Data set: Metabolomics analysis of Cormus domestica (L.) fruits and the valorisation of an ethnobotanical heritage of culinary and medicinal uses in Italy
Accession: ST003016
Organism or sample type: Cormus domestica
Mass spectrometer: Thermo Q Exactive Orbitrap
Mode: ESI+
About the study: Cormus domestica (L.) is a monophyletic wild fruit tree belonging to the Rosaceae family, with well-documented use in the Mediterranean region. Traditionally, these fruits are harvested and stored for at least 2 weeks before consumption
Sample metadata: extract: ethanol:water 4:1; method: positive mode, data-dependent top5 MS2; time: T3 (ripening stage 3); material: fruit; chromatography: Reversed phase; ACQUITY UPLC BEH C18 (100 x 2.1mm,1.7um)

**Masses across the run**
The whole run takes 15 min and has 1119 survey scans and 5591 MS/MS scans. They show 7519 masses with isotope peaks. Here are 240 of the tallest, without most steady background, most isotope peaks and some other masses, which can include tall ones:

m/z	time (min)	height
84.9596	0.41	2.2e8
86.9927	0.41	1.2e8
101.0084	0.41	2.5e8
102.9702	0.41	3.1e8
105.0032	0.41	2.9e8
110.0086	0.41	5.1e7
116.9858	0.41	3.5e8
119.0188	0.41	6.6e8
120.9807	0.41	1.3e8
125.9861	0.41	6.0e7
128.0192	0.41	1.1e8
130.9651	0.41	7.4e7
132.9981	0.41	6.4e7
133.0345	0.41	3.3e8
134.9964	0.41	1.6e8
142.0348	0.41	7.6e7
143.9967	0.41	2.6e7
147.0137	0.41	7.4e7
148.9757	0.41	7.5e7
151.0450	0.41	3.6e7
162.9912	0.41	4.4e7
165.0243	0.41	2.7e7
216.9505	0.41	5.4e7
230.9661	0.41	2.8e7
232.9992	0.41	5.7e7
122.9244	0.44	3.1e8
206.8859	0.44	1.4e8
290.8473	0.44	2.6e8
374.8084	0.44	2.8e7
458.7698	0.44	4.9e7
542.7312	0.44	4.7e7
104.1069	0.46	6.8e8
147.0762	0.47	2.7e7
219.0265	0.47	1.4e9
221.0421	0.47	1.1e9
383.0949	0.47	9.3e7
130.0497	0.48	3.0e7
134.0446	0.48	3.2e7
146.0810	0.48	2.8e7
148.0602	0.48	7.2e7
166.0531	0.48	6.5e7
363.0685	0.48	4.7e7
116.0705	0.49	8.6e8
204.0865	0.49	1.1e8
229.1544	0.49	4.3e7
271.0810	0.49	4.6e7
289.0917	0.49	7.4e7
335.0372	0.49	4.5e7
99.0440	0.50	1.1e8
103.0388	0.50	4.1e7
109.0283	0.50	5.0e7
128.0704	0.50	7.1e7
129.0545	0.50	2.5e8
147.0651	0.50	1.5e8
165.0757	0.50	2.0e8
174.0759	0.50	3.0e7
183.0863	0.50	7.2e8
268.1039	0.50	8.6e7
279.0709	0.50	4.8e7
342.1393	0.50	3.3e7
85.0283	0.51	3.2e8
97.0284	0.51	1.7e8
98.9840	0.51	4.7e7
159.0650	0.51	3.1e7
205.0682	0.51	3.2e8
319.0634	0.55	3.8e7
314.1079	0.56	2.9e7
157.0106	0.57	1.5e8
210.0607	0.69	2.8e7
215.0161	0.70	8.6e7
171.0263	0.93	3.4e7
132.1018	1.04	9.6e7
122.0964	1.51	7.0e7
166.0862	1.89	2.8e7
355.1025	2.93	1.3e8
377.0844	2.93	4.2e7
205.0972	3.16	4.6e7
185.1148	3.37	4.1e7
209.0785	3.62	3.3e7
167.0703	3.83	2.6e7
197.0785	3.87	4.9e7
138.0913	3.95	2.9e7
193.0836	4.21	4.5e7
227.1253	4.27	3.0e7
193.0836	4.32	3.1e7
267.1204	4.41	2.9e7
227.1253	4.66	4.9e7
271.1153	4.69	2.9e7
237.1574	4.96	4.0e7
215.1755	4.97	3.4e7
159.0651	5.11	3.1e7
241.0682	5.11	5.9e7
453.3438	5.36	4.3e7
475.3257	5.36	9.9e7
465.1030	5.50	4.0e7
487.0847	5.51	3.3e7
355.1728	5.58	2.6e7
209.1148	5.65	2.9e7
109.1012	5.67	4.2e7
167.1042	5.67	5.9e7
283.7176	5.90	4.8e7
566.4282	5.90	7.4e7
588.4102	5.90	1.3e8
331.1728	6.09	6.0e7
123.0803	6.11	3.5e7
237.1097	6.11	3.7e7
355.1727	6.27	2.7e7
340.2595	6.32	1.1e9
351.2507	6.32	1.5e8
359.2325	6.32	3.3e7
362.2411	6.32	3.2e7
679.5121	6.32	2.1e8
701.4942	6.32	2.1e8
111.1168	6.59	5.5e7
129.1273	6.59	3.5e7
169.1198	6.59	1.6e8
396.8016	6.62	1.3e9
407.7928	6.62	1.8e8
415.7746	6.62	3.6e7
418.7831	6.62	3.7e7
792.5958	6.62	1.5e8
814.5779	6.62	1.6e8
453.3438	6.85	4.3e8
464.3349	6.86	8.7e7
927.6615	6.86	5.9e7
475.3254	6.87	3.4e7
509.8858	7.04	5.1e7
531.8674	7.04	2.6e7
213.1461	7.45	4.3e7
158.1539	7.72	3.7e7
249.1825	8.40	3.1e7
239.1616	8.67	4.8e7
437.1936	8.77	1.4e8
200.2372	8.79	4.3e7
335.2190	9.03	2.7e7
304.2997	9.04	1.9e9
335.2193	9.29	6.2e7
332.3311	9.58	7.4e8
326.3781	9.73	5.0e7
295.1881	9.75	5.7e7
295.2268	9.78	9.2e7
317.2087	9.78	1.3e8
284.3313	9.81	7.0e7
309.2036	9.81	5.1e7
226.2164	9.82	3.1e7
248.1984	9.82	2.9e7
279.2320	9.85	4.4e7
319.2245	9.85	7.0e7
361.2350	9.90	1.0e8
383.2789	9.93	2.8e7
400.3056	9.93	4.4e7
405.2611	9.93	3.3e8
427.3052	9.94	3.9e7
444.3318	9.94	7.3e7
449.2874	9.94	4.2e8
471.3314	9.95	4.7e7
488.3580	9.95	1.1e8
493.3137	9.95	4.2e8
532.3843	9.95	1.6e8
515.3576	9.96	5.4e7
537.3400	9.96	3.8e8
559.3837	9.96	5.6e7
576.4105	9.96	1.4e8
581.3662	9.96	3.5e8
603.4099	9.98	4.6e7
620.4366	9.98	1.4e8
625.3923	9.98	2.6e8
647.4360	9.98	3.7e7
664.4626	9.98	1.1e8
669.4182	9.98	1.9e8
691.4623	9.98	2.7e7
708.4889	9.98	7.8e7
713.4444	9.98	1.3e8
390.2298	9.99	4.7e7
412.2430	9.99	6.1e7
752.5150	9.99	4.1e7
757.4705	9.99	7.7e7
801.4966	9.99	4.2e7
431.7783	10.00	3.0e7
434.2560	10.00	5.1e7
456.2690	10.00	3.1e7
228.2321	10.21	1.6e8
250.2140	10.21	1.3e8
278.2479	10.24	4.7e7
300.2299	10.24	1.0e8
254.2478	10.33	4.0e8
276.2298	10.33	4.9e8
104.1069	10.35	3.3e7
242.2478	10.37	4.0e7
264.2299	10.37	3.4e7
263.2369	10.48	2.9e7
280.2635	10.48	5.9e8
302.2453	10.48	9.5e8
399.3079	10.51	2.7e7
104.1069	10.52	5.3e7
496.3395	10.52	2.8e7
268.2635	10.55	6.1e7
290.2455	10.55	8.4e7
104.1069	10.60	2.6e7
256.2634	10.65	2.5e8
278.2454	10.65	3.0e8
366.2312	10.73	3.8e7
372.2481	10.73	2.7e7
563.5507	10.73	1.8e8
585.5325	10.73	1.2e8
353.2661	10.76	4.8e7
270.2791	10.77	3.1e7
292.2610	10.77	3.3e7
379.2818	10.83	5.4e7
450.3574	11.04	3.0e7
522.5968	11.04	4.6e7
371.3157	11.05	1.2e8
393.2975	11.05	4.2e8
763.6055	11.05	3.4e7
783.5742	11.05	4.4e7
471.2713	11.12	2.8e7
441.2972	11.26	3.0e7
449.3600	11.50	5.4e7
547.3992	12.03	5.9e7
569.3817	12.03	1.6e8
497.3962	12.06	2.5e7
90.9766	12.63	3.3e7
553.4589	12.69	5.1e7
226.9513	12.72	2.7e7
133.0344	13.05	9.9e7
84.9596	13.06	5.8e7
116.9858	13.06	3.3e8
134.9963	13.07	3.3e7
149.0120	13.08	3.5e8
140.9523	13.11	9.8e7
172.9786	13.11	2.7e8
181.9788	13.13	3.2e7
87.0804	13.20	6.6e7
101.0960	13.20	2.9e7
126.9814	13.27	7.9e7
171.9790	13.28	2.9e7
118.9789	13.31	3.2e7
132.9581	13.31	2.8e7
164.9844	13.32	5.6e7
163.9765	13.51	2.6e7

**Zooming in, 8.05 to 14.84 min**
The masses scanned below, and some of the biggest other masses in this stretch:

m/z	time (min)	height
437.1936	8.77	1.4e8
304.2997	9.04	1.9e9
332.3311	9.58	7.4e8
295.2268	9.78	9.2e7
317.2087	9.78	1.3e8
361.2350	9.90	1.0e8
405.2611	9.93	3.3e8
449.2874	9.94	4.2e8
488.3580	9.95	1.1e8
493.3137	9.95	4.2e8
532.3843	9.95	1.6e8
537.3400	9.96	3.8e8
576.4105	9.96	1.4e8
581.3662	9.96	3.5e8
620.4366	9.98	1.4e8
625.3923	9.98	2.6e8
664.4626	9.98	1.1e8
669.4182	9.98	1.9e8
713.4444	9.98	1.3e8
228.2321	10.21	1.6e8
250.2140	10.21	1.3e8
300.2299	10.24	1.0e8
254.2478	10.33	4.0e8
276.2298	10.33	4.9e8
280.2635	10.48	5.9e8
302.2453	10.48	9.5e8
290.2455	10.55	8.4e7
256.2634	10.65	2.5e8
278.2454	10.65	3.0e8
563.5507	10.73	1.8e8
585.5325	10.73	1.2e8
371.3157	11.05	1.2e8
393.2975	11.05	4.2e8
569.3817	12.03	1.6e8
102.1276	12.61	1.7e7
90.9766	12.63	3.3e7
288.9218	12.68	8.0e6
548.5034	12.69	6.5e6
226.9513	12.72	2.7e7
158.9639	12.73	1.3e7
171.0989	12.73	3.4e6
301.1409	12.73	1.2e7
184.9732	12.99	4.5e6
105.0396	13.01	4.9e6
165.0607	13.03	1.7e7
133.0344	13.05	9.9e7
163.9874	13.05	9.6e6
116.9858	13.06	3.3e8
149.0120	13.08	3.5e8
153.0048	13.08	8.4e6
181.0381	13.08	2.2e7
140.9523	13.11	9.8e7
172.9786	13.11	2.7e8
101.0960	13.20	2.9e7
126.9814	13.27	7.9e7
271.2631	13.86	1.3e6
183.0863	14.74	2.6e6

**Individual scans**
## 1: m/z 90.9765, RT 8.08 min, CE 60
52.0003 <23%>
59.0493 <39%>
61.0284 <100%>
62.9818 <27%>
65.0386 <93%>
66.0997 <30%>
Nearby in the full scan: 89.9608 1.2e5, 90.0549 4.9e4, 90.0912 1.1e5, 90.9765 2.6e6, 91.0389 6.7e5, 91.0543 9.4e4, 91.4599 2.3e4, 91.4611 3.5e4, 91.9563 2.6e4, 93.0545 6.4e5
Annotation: Losses from the precursor: CO to 62.9818. No confident formula. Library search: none.

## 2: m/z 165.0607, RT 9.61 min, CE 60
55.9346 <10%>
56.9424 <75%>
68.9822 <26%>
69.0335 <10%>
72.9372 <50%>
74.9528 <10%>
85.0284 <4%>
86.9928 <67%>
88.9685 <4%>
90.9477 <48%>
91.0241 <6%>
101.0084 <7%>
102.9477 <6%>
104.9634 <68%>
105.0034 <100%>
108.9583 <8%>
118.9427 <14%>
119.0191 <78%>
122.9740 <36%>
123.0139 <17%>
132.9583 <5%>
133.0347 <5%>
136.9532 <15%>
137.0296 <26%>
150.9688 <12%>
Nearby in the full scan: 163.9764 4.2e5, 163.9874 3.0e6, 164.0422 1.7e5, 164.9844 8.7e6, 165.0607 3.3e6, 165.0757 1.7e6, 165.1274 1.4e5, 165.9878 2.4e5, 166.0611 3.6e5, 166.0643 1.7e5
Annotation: Reads as magnesium adduct ion (MgC4H13O5+). This scan alone may not settle the call. Estimated probability 0.81. The spectrum may be mixed.

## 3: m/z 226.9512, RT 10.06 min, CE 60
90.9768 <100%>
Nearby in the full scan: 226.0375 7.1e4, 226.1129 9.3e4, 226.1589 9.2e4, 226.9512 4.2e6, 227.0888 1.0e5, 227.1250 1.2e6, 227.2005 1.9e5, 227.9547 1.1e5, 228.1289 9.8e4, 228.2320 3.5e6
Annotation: Likely salt cluster ion. Estimated probability 0.97.

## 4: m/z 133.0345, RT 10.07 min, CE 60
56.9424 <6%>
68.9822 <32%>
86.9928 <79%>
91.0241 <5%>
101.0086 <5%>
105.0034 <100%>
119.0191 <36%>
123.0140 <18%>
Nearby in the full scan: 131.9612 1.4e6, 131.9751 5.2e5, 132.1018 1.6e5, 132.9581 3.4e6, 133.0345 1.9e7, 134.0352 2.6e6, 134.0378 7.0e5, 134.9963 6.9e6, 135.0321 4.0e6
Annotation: Reads as magnesium adduct ion (MgC3H9O4+). Estimated probability 0.97.

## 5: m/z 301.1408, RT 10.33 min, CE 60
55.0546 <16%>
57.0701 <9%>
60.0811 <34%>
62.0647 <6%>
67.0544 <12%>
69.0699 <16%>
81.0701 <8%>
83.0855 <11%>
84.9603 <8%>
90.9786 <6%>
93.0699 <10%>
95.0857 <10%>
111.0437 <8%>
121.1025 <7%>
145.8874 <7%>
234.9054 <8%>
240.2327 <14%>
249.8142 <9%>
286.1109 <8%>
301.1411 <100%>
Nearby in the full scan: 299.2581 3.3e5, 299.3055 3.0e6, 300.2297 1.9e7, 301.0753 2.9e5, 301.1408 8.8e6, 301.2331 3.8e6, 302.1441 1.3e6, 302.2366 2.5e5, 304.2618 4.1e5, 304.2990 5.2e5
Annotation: Best ion formula, uncertain: C16H22NaO4+. This scan alone may not settle the call. Estimated probability 0.73.
Peak assignments: 55.0546: C4H7+; 57.0701: C4H9+; 67.0544: C5H7+; 69.0699: C5H9+; 81.0701: C6H9+; 83.0855: C6H11+; 90.9786: C3NaO2+; 93.0699: C7H9+; 95.0857: C7H11+; 111.0437: C6H7O2+; 301.1411: C16H22NaO4+ precursor

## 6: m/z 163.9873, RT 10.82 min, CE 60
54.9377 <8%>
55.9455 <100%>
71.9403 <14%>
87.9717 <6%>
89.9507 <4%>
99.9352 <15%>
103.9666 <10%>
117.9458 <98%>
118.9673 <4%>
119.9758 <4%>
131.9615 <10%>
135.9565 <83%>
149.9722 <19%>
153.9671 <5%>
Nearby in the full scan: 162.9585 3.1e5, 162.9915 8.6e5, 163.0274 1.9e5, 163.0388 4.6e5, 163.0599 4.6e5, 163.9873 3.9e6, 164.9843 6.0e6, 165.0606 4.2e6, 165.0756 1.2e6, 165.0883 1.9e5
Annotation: Likely inorganic or metal-containing ion. Estimated probability 0.80.

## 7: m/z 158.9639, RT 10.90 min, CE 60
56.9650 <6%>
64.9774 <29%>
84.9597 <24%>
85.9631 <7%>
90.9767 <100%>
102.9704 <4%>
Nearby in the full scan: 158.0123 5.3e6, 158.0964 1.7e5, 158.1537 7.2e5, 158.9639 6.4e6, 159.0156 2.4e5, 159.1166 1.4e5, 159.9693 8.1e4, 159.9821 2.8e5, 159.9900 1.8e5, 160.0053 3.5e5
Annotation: Likely salt cluster ion. Estimated probability 0.80.

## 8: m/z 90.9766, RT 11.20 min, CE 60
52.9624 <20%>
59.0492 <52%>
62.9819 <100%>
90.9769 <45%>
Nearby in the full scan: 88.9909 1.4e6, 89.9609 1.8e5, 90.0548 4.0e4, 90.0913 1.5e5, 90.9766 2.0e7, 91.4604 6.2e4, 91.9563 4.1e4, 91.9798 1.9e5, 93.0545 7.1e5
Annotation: Likely salt cluster ion. This scan alone may not settle the call. Estimated probability 0.78.

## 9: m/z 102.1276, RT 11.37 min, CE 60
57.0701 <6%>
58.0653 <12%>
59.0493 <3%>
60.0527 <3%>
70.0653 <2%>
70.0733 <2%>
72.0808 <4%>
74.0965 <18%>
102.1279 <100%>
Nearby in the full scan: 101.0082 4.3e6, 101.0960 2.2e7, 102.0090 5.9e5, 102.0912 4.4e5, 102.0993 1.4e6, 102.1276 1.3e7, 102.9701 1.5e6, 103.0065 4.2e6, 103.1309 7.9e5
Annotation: [M+H]+ of C6H15N; best candidate, uncertain: Triethylamine, CCN(CC)CC. Estimated probability 0.62. Likely class: Organonitrogen compounds.
Peak assignments: 57.0701: C4H9+ (C2H7N lost); 58.0653: C3H8N+ (C3H8 lost); 72.0808: C4H10N+ (C2H6 lost); 74.0965: C4H12N+ (C2H4 lost); 102.1279: C6H16N+ precursor
Chance of each structure for C6H15N [M+H]+: Triethylamine, CCN(CC)CC (62%); other (38%)

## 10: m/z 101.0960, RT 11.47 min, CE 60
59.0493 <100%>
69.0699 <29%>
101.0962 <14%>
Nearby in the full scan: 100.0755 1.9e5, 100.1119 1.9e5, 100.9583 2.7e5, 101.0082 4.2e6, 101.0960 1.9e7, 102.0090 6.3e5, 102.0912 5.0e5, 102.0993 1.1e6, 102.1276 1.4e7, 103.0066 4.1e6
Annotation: Composition C6H13O+; not identified further. Estimated probability 0.99. Likely class: Organooxygen compounds.
Peak assignments: 59.0493: C3H7O+ (C3H6 lost); 69.0699: C5H9+ (CH4O lost); 101.0962: C6H13O+ precursor

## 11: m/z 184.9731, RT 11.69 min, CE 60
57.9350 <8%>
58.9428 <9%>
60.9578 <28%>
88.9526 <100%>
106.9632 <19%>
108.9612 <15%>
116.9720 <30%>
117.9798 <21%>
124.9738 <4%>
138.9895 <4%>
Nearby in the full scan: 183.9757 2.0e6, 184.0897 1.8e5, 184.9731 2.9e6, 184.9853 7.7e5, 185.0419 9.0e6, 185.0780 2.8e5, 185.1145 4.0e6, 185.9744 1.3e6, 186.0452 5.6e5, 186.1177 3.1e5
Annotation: Likely inorganic or metal-containing ion. Estimated probability 0.80. The spectrum may be mixed.

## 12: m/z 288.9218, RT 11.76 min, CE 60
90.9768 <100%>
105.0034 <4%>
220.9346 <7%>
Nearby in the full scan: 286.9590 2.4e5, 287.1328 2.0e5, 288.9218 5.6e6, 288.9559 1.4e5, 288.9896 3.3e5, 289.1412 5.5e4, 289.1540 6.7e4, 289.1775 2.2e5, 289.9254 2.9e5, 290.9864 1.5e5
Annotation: Likely inorganic or metal-containing ion. Estimated probability 0.80.

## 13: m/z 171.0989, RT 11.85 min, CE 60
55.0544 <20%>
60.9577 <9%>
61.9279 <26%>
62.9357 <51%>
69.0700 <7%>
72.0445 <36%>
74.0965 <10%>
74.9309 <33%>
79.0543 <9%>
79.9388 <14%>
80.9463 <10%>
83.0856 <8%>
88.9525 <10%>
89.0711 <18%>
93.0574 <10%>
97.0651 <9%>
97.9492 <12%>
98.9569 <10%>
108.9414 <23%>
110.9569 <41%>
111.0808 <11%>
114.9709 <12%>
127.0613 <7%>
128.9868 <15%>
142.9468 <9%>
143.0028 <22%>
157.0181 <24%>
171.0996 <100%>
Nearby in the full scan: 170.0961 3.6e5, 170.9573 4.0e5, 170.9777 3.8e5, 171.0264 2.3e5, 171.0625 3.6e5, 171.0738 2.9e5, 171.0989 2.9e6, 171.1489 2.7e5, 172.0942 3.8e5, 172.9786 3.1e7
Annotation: Low-mass fragments fit 97.0651 C6H9O+. No confident formula. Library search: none.

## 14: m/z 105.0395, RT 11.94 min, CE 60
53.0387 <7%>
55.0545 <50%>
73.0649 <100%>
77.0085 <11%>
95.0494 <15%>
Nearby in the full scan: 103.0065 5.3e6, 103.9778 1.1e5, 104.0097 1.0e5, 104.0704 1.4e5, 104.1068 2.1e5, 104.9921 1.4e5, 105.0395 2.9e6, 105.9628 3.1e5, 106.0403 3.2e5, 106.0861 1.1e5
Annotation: Losses from the precursor: C2H4 to 77.0085. No confident formula. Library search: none.

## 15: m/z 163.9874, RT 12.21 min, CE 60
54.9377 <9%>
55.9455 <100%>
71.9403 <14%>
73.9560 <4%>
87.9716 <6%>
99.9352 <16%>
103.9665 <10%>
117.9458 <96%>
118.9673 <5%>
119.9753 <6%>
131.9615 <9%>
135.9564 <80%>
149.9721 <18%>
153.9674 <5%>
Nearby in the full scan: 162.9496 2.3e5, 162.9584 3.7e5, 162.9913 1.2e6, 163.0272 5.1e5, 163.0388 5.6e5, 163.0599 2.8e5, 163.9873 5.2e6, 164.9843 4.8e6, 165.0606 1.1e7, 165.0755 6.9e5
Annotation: Likely inorganic or metal-containing ion. Estimated probability 0.80.

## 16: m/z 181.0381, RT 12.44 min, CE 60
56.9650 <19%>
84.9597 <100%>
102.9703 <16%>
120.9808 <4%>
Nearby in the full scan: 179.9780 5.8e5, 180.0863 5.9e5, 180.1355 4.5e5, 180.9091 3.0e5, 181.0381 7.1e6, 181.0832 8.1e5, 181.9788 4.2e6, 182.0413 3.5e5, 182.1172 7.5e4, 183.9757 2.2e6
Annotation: Likely inorganic or metal-containing ion. Estimated probability 0.80.

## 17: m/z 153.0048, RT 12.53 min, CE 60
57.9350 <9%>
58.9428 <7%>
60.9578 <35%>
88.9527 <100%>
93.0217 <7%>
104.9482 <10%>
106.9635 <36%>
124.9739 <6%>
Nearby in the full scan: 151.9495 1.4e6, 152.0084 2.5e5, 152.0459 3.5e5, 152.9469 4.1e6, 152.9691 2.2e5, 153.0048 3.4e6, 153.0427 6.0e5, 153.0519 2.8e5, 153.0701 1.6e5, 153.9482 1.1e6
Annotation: Likely inorganic or metal-containing ion. Estimated probability 0.80. The spectrum may be mixed.

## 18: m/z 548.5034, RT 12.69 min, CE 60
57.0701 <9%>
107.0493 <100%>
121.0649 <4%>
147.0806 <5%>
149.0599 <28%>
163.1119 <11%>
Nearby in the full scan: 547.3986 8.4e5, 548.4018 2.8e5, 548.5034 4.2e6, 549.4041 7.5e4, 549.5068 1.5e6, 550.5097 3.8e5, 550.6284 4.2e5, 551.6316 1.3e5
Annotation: Composition C35H66NO3+; not identified further. Estimated probability 0.99. Likely class: Fatty Acyls.
Peak assignments: 57.0701: C4H9+; 107.0493: C7H7O+; 121.0649: C8H9O+; 147.0806: C10H11O+; 149.0599: C9H9O2+; 163.1119: C11H15O+

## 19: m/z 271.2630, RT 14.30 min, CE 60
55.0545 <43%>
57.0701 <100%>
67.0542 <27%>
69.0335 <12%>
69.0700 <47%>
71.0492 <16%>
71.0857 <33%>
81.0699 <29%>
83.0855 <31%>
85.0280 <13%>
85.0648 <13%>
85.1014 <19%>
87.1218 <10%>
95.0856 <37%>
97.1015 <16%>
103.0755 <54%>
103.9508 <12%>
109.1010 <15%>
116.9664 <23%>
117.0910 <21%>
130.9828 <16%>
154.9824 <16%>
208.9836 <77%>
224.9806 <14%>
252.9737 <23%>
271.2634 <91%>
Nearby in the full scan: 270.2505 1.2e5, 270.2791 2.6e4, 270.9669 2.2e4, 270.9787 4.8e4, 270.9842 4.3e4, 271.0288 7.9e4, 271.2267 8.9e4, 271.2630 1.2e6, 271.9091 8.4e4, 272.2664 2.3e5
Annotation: Likely formula C17H34O2 ([M+H]+, ion C17H35O2+). Estimated probability 0.98. Likely class: Fatty Acyls.
Peak assignments: 55.0545: C4H7+; 57.0701: C4H9+; 67.0542: C5H7+; 69.0335: C4H5O+; 69.0700: C5H9+; 71.0492: C4H7O+; 71.0857: C5H11+; 81.0699: C6H9+; 83.0855: C6H11+; 85.0648: C5H9O+; 85.1014: C6H13+; 95.0856: C7H11+; 97.1015: C7H13+; 103.0755: C5H11O2+; 109.1010: C8H13+; 117.0910: C6H13O2+; 271.2634: C17H35O2+ precursor

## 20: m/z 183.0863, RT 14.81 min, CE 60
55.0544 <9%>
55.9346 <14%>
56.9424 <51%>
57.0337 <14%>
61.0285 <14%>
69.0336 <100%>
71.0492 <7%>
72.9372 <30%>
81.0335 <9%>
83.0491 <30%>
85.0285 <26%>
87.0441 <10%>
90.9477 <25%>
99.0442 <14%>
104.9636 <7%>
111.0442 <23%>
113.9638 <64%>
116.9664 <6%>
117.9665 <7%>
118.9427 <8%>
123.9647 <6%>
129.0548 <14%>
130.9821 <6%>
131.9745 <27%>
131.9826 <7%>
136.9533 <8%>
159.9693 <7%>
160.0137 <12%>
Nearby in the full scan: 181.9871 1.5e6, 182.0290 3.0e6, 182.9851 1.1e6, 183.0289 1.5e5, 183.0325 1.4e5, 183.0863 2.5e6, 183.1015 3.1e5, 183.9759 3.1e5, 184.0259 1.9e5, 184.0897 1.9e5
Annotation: Likely formula C6H14O6 ([M+H]+, ion C6H15O6+). Estimated probability 0.95.
Peak assignments: 55.0544: C4H7+; 57.0337: C3H5O+; 61.0285: C2H5O2+; 69.0336: C4H5O+; 71.0492: C4H7O+; 81.0335: C5H5O+; 83.0491: C5H7O+; 85.0285: C4H5O2+; 87.0441: C4H7O2+; 99.0442: C5H7O2+; 111.0442: C6H7O2+; 129.0548: C6H9O3+ (3 H2O lost)
Chance of each structure for C6H14O6 [M+H]+: Mannitol, OCC(O)C(O)C(O)C(O)CO (44%); other (56%)

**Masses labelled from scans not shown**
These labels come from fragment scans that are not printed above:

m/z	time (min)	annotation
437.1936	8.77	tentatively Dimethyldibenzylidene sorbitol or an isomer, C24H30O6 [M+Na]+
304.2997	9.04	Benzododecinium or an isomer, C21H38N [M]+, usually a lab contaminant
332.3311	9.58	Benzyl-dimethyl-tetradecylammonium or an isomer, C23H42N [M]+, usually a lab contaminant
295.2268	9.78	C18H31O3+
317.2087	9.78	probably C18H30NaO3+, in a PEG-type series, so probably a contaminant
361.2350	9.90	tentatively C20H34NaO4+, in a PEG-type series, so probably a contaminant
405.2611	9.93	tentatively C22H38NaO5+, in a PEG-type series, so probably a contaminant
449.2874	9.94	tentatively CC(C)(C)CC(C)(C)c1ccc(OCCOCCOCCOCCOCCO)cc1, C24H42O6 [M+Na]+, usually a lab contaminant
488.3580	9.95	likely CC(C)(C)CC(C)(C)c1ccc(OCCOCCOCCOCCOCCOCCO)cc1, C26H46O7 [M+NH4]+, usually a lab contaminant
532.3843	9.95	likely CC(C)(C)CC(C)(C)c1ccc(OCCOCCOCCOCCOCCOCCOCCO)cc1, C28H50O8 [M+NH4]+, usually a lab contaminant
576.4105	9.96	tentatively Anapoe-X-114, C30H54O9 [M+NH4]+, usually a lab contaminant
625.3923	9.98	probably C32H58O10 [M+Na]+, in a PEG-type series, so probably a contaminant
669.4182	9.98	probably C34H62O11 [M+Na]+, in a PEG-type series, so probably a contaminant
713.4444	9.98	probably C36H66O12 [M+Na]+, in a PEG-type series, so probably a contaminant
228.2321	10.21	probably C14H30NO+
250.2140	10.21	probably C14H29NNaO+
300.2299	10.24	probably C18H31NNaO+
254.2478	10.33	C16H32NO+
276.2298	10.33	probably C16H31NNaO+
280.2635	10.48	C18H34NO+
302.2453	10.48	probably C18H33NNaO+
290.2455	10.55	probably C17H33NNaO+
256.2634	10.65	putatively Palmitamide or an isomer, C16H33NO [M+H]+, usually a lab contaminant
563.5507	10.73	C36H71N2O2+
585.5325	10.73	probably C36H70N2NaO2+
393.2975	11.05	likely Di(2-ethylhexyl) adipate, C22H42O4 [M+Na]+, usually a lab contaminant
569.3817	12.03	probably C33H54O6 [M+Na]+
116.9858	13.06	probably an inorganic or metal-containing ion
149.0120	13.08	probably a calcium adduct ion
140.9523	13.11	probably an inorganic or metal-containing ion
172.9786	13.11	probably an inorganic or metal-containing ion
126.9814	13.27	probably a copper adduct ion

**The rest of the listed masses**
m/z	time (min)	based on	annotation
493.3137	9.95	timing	probably [M+Na]+ of the molecule that gives 488.3580 (C26H46O7), usually a lab contaminant
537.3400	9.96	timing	probably [M+Na]+ of the molecule that gives 532.3843 (C28H50O8), usually a lab contaminant
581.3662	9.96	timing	probably [M+Na]+ of the molecule that gives 576.4105 (tentatively Anapoe-X-114), usually a lab contaminant
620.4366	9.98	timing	probably [M+NH4]+ of the molecule that gives 625.3923 (C32H58O10), in a PEG-type series, so probably a contaminant
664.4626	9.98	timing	probably [M+NH4]+ of the molecule that gives 669.4182 (C34H62O11), in a PEG-type series, so probably a contaminant
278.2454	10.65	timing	probably [M+Na]+ of the molecule that gives 256.2634 (putatively Palmitamide or an isomer), usually a lab contaminant
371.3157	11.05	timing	probably [M+H]+ of the molecule that gives 393.2975 (likely Di(2-ethylhexyl) adipate), usually a lab contaminant
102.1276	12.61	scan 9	tentatively Triethylamine, C6H15N [M+H]+, usually a lab contaminant
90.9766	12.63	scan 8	probably a salt cluster ion
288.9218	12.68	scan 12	probably an inorganic or metal-containing ion
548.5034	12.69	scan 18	C35H66NO3+
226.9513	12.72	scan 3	probably a salt cluster ion
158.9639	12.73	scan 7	probably a salt cluster ion
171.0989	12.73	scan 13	no label
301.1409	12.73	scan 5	tentatively C16H22NaO4+
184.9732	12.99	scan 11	probably an inorganic or metal-containing ion
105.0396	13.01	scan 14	no label
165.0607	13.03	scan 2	probably a magnesium adduct ion
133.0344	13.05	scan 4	probably a magnesium adduct ion
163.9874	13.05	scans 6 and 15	probably an inorganic or metal-containing ion
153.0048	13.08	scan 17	probably an inorganic or metal-containing ion
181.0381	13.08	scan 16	probably an inorganic or metal-containing ion
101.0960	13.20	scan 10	C6H13O+
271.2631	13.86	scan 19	probably C17H34O2 [M+H]+
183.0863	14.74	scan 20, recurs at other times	probably C6H14O6 [M+H]+ (perhaps background, or a peak's tail)

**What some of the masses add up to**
- At 9.95 min, 2 masses probably come from one molecule, likely CC(C)(C)CC(C)(C)c1ccc(OCCOCCOCCOCCOCCOCCOCCO)cc1 (C28H50O8), usually a lab contaminant: 532.3843 [M+NH4]+ and 537.3400 [M+Na]+.
- At 9.95 min, 2 masses probably come from one molecule, likely CC(C)(C)CC(C)(C)c1ccc(OCCOCCOCCOCCOCCOCCO)cc1 (C26H46O7), usually a lab contaminant: 488.3580 [M+NH4]+ and 493.3137 [M+Na]+.
- At 9.96 min, 2 masses probably come from one molecule, tentatively Anapoe-X-114 (C30H54O9), usually a lab contaminant: 576.4105 [M+NH4]+ and 581.3662 [M+Na]+.
- At 9.98 min, 2 masses probably come from one molecule, C32H58O10, in a PEG-type series, so probably a contaminant: 625.3923 [M+Na]+ and 620.4366 [M+NH4]+.
- At 9.98 min, 2 masses probably come from one molecule, C34H62O11, in a PEG-type series, so probably a contaminant: 669.4182 [M+Na]+ and 664.4626 [M+NH4]+.
- At 10.65 min, 2 masses probably come from one molecule, putatively Palmitamide or an isomer (C16H33NO), usually a lab contaminant: 256.2634 [M+H]+ and 278.2454 [M+Na]+.
- At 11.05 min, 2 masses probably come from one molecule, likely Di(2-ethylhexyl) adipate (C22H42O4), usually a lab contaminant: 393.2975 [M+Na]+ and 371.3157 [M+H]+.